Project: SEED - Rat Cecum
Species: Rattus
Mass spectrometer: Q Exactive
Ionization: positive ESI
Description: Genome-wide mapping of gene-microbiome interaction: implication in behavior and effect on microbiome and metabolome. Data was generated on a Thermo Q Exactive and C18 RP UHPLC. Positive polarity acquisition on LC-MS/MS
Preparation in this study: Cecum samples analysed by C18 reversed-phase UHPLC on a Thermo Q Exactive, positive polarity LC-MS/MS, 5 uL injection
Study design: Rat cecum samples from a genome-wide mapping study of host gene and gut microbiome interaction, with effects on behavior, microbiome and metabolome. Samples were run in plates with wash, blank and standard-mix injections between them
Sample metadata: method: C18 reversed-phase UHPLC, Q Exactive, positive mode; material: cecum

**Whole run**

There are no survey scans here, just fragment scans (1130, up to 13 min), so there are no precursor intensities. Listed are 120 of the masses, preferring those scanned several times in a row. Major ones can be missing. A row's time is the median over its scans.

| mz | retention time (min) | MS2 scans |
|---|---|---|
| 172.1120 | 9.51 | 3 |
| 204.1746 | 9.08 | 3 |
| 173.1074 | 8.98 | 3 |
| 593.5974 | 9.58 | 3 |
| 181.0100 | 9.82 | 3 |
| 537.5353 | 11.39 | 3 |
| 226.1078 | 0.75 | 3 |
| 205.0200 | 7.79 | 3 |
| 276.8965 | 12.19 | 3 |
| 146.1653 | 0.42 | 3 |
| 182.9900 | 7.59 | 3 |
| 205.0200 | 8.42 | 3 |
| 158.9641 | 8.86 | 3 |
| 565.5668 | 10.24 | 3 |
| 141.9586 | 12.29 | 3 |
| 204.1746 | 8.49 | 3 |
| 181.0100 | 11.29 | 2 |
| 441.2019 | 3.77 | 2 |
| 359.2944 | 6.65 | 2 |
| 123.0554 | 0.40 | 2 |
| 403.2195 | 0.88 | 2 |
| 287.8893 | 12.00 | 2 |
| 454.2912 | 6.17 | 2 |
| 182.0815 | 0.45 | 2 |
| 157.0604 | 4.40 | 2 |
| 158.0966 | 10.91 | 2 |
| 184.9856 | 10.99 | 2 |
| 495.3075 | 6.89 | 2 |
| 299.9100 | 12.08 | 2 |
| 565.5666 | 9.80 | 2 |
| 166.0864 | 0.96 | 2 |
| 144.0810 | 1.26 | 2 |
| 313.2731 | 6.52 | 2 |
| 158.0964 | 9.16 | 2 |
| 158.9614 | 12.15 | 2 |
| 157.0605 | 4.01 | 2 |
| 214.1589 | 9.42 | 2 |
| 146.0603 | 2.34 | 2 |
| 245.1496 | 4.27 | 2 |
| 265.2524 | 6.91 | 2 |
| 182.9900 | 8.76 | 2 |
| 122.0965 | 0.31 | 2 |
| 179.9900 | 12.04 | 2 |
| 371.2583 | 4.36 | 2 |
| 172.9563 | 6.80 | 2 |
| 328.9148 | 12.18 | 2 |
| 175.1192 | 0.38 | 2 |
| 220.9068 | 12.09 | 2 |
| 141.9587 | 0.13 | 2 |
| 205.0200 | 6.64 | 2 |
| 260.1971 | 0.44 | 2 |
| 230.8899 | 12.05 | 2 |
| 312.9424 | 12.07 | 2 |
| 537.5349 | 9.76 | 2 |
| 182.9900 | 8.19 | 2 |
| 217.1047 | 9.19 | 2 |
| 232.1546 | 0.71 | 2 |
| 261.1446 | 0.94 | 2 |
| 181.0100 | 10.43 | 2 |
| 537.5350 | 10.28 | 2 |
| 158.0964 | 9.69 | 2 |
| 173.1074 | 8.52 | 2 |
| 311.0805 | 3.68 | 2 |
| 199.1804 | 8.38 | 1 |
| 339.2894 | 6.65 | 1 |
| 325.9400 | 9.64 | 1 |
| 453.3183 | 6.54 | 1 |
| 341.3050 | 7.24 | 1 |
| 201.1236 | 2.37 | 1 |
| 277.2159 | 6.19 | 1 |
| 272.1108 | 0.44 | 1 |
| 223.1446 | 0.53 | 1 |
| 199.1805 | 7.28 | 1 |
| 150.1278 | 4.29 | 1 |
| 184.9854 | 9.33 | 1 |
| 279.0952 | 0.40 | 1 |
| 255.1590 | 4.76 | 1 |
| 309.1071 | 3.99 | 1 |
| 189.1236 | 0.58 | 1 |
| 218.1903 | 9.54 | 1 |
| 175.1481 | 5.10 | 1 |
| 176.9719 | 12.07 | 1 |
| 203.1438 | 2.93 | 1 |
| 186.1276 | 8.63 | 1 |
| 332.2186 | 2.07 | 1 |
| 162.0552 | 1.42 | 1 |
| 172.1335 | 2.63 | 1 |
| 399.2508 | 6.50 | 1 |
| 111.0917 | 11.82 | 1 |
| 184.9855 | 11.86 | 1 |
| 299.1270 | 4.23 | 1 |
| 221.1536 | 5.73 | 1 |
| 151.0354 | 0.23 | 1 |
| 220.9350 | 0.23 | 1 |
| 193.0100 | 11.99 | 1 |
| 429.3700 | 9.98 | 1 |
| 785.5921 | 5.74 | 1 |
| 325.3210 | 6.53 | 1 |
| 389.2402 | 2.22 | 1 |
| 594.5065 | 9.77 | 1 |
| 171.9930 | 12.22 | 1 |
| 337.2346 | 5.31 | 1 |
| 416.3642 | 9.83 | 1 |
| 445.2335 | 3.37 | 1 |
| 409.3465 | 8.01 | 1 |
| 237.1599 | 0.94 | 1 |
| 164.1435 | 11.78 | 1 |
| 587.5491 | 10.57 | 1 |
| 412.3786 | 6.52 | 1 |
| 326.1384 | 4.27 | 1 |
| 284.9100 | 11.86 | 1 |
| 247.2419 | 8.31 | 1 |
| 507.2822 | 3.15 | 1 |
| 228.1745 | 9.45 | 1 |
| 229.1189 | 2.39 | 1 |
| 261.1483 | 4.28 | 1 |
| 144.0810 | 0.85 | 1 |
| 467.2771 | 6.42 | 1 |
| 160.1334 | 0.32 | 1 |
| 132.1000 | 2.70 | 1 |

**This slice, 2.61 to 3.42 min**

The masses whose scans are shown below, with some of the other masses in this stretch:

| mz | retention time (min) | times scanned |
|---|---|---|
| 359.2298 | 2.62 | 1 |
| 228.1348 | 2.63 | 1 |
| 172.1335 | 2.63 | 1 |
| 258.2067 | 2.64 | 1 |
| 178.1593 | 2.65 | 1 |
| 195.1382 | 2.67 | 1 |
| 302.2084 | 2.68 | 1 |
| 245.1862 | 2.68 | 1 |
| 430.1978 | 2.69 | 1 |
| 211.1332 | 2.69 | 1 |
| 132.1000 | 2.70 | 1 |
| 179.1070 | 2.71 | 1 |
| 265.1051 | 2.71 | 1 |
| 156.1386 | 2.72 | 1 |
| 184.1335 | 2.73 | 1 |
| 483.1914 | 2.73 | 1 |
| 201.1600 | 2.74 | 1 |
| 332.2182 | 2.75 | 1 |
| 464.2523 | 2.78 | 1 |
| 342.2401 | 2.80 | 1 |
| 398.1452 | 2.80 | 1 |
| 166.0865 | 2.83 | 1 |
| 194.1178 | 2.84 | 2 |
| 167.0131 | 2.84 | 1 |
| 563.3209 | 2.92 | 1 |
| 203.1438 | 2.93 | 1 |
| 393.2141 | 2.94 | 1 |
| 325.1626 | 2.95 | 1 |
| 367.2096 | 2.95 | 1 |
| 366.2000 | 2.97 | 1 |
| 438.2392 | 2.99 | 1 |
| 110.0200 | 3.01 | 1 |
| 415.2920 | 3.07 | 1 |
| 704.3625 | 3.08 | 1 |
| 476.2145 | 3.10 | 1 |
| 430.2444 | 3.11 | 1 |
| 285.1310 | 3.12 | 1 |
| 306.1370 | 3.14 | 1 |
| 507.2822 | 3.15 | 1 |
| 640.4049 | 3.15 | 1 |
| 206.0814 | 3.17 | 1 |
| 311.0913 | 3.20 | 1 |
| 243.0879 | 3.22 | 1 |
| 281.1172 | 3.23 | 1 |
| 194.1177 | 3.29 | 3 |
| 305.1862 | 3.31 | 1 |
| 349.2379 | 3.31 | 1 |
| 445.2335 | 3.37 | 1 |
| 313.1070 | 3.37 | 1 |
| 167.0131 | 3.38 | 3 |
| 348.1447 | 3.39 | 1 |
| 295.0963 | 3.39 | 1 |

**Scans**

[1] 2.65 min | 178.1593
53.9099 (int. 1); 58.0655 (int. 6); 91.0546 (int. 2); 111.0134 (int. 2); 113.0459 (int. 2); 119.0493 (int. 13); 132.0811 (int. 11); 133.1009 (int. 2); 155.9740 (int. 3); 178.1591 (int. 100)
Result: Tentative composition C12H20N+.

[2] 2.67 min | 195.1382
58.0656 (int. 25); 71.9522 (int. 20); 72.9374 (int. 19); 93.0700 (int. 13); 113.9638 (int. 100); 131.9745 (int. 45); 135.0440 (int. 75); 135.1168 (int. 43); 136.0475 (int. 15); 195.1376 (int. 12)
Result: Likely formula C12H18O2 ([M+H]+, ion C12H19O2+). Much of the strong signal is not assigned to this ion.

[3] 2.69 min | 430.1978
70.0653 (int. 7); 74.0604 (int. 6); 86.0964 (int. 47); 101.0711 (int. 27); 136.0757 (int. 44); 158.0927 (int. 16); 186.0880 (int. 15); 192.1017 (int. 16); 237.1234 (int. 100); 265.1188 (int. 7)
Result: Likely Thr-Tyr-Phe, CC(O)C(N)C(=O)NC(Cc1ccc(O)cc1)C(=O)NC(Cc1ccccc1)C(=O)O or a close isomer (C22H27N3O6, [M+H]+).
Fragment ions: 70.0653 C4H8N+; 74.0604 C3H8NO+; 86.0964 C5H12N+; 101.0711 C4H9N2O+; 136.0757 C8H10NO+; 158.0927 C6H12N3O2+; 186.0880 C7H12N3O3+; 192.1017 C11H14NO2+; 237.1234 C12H17N2O3+; 265.1188 C13H17N2O4+

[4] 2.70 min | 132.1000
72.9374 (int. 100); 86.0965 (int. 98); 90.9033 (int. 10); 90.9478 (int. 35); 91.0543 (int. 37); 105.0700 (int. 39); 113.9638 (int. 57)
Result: Likely formula C6H13NO2 ([M+H]+, ion C6H14NO2+). Much of the strong signal is not assigned to this ion.

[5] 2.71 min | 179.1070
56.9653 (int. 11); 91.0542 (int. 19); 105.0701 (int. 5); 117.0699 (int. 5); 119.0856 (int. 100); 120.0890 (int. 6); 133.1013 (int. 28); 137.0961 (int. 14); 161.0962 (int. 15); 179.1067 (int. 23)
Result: Likely formula C11H14O2 ([M+H]+, ion C11H15O2+).
Fragment ions: 91.0542 C7H7+ (loss of C4H8O2); 105.0701 C8H9+ (loss of C3H6O2); 117.0699 C9H9+ (loss of C2H6O2); 119.0856 C9H11+ (loss of C2H4O2); 133.1013 C10H13+ (loss of CH2O2); 137.0961 C9H13O+ (loss of C2H2O); 161.0962 C11H13O+ (loss of H2O); 179.1067 C11H15O2+ (precursor)

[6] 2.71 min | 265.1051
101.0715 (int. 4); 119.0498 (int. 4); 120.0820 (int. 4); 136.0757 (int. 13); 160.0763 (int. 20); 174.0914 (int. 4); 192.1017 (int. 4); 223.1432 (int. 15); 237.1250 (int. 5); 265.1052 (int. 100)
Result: Small ions: 136.0757 C8H10NO+, 101.0715 C4H9N2O+. No formula scored well. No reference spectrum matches.

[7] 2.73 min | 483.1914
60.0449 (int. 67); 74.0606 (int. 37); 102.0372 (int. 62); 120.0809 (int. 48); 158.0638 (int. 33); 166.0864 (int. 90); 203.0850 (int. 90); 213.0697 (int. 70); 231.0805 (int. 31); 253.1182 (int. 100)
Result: Likely formula C21H30N4O7S ([M+H]+, ion C21H31N4O7S+).
Fragment ions: 60.0449 C2H6NO+; 74.0606 C3H8NO+; 102.0372 C4H8NS+; 120.0809 C8H10N+; 158.0638 C7H12NOS+; 166.0864 C9H12NO2+; 253.1182 C12H17N2O4+

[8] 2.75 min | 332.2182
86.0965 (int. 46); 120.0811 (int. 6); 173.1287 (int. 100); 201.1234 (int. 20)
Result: Likely formula C15H29N3O5 ([M+H]+, ion C15H30N3O5+).
Possible structures for C15H29N3O5 [M+H]+ (probability): 0.16 Ser-Ile-Ile, CCC(C)C(NC(=O)C(NC(=O)C(N)CO)C(C)CC)C(=O)O; 0.10 Ser-Ile-Leu, CCC(C)C(NC(=O)C(N)CO)C(=O)NC(CC(C)C)C(=O)O; 0.04 Ser-Leu-Leu, CC(C)CC(NC(=O)C(CC(C)C)NC(=O)C(N)CO)C(=O)O; 0.04 Ser-Leu-Ile, CCC(C)C(NC(=O)C(CC(C)C)NC(=O)C(N)CO)C(=O)O; 0.66 none of these
Fragment ions: 86.0965 C5H12N+; 120.0811 C8H10N+; 173.1287 C8H17N2O2+; 201.1234 C9H17N2O3+

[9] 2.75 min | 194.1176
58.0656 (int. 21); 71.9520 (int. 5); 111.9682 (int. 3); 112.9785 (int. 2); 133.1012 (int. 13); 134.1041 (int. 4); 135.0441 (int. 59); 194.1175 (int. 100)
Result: Tentatively (4-carboxyphenyl)methyl-trimethylazanium, C[N+](C)(C)Cc1ccc(C(=O)O)cc1 (C11H16NO2, [M]+).
Possible structures for C11H16NO2 [M]+ (probability): 0.55 (4-carboxyphenyl)methyl-trimethylazanium, C[N+](C)(C)Cc1ccc(C(=O)O)cc1; 0.06 (3-carboxyphenyl)methyl-trimethylazanium, C[N+](C)(C)Cc1cccc(C(=O)O)c1; 0.39 none of these
Fragment ions: 58.0656 C3H8N+; 133.1012 C10H13+ (loss of CH3NO2); 135.0441 C8H7O2+ (loss of C3H9N); 194.1175 C11H16NO2+ (precursor)

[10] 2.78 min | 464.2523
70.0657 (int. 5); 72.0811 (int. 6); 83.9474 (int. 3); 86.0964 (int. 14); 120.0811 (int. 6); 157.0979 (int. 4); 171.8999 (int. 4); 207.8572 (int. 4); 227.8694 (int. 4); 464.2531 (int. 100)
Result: Likely formula C25H35N3O4 ([M+Na]+, ion C25H35N3NaO4+). This ion alone may not settle the call.
Fragment ions: 70.0657 C4H8N+; 72.0811 C4H10N+; 86.0964 C5H12N+; 120.0811 C8H10N+; 464.2531 C25H35N3NaO4+ (precursor)

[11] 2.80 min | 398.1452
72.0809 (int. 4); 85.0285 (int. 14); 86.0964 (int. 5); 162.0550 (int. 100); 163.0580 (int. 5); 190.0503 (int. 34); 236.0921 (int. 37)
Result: Likely formula C18H23NO9 ([M+H]+, ion C18H24NO9+).
Possible structures for C18H23NO9 [M+H]+ (probability): 0.14 CCOC(=O)CC1C(=O)Nc2c(OC3OC(CO)C(O)C(O)C3O)cccc21 (in silico); 0.86 none of these
Fragment ions: 72.0809 C4H10N+; 85.0285 C4H5O2+; 86.0964 C5H12N+; 162.0550 C9H8NO2+; 190.0503 C10H8NO3+; 236.0921 C12H14NO4+

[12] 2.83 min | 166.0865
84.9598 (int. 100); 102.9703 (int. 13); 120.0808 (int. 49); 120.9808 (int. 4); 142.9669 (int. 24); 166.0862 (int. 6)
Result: Composition C9H12NO2+; not identified further. Much of the strong signal is not assigned to this ion.

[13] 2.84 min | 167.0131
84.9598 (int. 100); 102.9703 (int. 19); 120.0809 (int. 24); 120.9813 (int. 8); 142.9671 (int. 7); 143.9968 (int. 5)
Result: Likely calcium adduct ion: CaC5H7N2O2+.

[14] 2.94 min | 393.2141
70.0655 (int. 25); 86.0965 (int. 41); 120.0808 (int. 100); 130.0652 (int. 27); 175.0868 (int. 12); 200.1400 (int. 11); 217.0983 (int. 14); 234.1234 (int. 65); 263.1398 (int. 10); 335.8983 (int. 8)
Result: Tentatively Asn-Phe-Leu, CC(C)CC(NC(=O)C(Cc1ccccc1)NC(=O)C(N)CC(N)=O)C(=O)O or a related isomer (C19H28N4O5, [M+H]+).
Possible structures for C19H28N4O5 [M+H]+ (probability): 0.32 Asn-Phe-Leu, CC(C)CC(NC(=O)C(Cc1ccccc1)NC(=O)C(N)CC(N)=O)C(=O)O; 0.09 Asn-Phe-Ile, CCC(C)C(NC(=O)C(Cc1ccccc1)NC(=O)C(N)CC(N)=O)C(=O)O; 0.59 none of these
Fragment ions: 70.0655 C4H8N+; 86.0965 C5H12N+; 120.0808 C8H10N+; 130.0652 C9H8N+; 175.0868 C10H11N2O+; 200.1400 C9H18N3O2+; 234.1234 C12H16N3O2+; 263.1398 C14H19N2O3+

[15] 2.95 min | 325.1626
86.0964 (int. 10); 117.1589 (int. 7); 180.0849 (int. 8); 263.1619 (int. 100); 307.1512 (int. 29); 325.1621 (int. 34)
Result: Composition C15H26NaO6+; not identified further. This scan alone may not settle the call.
Fragment ions: 263.1619 C14H24NaO3+ (loss of CH2O3); 307.1512 C15H24NaO5+ (loss of H2O); 325.1621 C15H26NaO6+ (precursor)

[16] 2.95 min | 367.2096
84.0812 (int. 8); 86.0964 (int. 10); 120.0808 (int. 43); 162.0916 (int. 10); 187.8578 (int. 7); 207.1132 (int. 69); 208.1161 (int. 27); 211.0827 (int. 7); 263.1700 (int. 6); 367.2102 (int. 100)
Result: Small ions: 120.0808 C8H10N+, 86.0964 C5H12N+, 84.0812 C5H10N+. No formula scored well. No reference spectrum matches.

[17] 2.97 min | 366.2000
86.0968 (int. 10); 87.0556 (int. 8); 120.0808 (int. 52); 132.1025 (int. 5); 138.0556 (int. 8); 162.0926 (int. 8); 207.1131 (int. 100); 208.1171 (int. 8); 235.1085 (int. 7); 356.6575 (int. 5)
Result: Likely formula C18H27N3O5 ([M+H]+, ion C18H28N3O5+).
Possible structures for C18H27N3O5 [M+H]+ (probability): 0.17 Ser-Phe-Ile, CCC(C)C(NC(=O)C(Cc1ccccc1)NC(=O)C(N)CO)C(=O)O; 0.83 none of these
Fragment ions: 86.0968 C5H12N+; 87.0556 C3H7N2O+; 120.0808 C8H10N+; 132.1025 C6H14NO2+; 138.0556 C7H8NO2+; 207.1131 C11H15N2O2+; 235.1085 C12H15N2O3+

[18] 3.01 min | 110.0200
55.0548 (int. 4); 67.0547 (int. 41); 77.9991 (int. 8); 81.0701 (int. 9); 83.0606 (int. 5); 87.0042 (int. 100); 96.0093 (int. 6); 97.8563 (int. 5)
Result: Reads as inorganic or metal-containing ion. This scan alone may not settle the call.

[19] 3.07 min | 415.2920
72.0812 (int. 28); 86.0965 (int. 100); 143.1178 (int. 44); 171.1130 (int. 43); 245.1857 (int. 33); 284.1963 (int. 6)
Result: Tentatively CC(C)CC(NC(=O)C(CC(C)C)NC(=O)C(NC(=O)C(C)N)C(C)C)C(=O)O or a related isomer (C20H38N4O5, [M+H]+). Class: Polypeptides.
Fragment ions: 72.0812 C4H10N+; 86.0965 C5H12N+; 143.1178 C7H15N2O+; 171.1130 C8H15N2O2+; 245.1857 C12H25N2O3+; 284.1963 C14H26N3O3+

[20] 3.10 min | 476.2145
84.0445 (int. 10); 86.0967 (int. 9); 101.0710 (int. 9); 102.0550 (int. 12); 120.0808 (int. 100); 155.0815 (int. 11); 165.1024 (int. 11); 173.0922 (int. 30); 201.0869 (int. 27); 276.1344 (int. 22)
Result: Small ions: 173.0922 C7H13N2O3+, 165.1024 C9H13N2O+, 155.0815 C7H11N2O2+, 120.0808 C8H10N+, 102.0550 C4H8NO2+, 101.0710 C4H9N2O+, 86.0967 C5H12N+, 84.0445 C4H6NO+. Candidate ion formulas, none certain: C22H30N5O7+ 0.13. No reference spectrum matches.

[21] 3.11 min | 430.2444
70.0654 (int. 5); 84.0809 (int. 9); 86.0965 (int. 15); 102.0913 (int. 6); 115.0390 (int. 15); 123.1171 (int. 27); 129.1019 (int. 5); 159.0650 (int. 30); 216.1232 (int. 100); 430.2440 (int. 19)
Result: [M+H]+ of C21H35NO8, probably COC(=O)CCC(=O)OCCN1C(C)(C)CC(OC(=O)CCC(=O)OC)CC1(C)C.
Possible structures for C21H35NO8 [M+H]+ (probability): 0.75 COC(=O)CCC(=O)OCCN1C(C)(C)CC(OC(=O)CCC(=O)OC)CC1(C)C; 0.25 none of these
Fragment ions: 70.0654 C4H8N+; 84.0809 C5H10N+ tetrahydropyridinium (piperidine type); 86.0965 C5H12N+; 102.0913 C5H12NO+; 115.0390 C5H7O3+ (*C(=O)CCC(=O)OC); 123.1171 C9H15+; 159.0650 C7H11O4+ (*CCOC(=O)CCC(=O)OC); 216.1232 C10H18NO4+; 430.2440 C21H36NO8+ (precursor)

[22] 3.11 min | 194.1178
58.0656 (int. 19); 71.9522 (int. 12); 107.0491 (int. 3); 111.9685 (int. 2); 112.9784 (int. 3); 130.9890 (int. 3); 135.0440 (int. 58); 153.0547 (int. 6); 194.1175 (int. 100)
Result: Likely formula C11H16NO2 ([M]+, ion C11H16NO2+).
Possible structures for C11H16NO2 [M]+ (probability): 0.48 (4-carboxyphenyl)methyl-trimethylazanium, C[N+](C)(C)Cc1ccc(C(=O)O)cc1; 0.03 (3-carboxyphenyl)methyl-trimethylazanium, C[N+](C)(C)Cc1cccc(C(=O)O)c1; 0.49 none of these
Fragment ions: 58.0656 C3H8N+; 107.0491 C7H7O+ (loss of C4H9NO); 135.0440 C8H7O2+ (loss of C3H9N); 194.1175 C11H16NO2+ (precursor)

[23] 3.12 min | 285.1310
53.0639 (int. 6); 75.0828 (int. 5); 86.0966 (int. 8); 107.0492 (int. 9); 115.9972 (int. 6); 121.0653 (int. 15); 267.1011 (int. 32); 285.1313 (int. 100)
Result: Small ions: 121.0653 C8H9O+, 107.0492 C7H7O+, 86.0966 C5H12N+. No formula scored well. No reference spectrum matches.

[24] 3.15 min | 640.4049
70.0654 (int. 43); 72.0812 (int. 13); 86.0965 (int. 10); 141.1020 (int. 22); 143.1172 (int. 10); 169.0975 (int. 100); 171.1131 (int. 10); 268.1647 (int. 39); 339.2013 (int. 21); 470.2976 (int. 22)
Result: Tentative composition C30H54N7O8+. This scan alone may not settle the call.
Fragment ions: 70.0654 C4H8N+; 72.0812 C4H10N+; 86.0965 C5H12N+; 141.1020 C7H13N2O+; 143.1172 C7H15N2O+; 169.0975 C8H13N2O2+; 171.1131 C8H15N2O2+; 268.1647 C13H22N3O3+; 470.2976 C22H40N5O6+

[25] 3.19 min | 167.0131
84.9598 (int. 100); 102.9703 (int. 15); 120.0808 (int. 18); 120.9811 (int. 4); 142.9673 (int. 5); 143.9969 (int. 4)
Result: Likely calcium adduct ion: CaC5H7N2O2+.

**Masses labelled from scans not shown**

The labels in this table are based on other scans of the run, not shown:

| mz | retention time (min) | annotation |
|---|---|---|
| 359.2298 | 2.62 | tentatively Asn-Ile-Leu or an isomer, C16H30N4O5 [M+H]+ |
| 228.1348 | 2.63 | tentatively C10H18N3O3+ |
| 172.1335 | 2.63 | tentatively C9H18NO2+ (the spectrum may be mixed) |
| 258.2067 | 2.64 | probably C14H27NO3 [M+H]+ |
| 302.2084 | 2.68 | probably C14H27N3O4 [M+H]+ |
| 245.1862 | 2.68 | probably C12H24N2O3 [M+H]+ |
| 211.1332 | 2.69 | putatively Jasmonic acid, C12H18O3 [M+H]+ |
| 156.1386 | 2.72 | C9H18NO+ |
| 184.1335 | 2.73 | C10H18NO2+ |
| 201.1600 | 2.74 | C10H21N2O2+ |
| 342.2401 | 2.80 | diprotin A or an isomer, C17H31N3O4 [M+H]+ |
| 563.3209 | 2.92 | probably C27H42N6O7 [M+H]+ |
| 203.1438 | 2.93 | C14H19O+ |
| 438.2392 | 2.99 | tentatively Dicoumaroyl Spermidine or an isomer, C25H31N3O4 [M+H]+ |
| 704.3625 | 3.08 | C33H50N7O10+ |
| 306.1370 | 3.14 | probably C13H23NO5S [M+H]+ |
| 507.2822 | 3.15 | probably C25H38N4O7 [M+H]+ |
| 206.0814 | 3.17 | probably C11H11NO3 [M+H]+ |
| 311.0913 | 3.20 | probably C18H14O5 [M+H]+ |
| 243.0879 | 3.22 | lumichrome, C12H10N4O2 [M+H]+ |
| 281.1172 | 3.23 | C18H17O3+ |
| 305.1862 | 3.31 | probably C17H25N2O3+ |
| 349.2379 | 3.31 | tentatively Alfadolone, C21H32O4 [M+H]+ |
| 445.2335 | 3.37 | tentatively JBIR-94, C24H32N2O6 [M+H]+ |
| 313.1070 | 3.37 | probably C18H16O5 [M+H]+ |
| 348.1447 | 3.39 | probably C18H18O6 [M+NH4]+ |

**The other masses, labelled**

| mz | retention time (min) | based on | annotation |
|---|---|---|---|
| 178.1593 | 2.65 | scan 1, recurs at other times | tentatively C12H20N+ (perhaps background, or a peak's tail) |
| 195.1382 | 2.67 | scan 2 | probably C12H18O2 [M+H]+ (the spectrum may be mixed) |
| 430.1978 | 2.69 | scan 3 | likely Thr-Tyr-Phe or an isomer, C22H27N3O6 [M+H]+ |
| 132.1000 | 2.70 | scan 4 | probably C6H13NO2 [M+H]+ (the spectrum may be mixed) |
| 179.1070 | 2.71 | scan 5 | probably C11H14O2 [M+H]+ |
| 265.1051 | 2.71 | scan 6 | not assigned |
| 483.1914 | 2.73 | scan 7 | probably C21H30N4O7S [M+H]+ |
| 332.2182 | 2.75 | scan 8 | probably C15H29N3O5 [M+H]+ |
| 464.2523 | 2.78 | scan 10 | probably C25H35N3O4 [M+Na]+ |
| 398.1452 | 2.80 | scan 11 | probably C18H23NO9 [M+H]+ |
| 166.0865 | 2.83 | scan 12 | probably C9H12NO2+ (the spectrum may be mixed) |
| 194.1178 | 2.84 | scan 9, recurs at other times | tentatively (4-carboxyphenyl)methyl-trimethylazanium, C11H16NO2 [M]+, usually a lab contaminant (perhaps background, or a peak's tail) |
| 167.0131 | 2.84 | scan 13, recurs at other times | probably a calcium adduct ion (perhaps background, or a peak's tail) |
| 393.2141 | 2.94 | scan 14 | tentatively Asn-Phe-Leu or an isomer, C19H28N4O5 [M+H]+ |
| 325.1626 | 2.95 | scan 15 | probably C15H26NaO6+ |
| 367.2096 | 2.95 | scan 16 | not assigned |
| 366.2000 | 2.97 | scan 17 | probably C18H27N3O5 [M+H]+ |
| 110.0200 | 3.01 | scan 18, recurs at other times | probably an inorganic or metal-containing ion (perhaps background, or a peak's tail) |
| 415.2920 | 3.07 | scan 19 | tentatively CC(C)CC(NC(=O)C(CC(C)C)NC(=O)C(NC(=O)C(C)N)C(C)C)C(=O)O or an isomer, C20H38N4O5 [M+H]+ |
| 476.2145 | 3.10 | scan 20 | not assigned |
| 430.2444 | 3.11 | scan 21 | likely COC(=O)CCC(=O)OCCN1C(C)(C)CC(OC(=O)CCC(=O)OC)CC1(C)C, C21H35NO8 [M+H]+, usually a lab contaminant |
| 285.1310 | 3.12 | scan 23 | not assigned |
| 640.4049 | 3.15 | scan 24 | tentatively C30H54N7O8+ |
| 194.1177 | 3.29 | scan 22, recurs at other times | probably C11H16NO2 [M]+ (perhaps background, or a peak's tail) |
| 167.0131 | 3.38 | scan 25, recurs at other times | probably a calcium adduct ion (perhaps background, or a peak's tail) |
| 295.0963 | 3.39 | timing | probably [M+H-H2O]+ of the molecule that gives 313.1070 (C18H16O5) |

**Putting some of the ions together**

- At 3.37 min, 2 masses probably come from one molecule, C18H16O5: 313.1070 [M+H]+ and 295.0963 [M+H-H2O]+.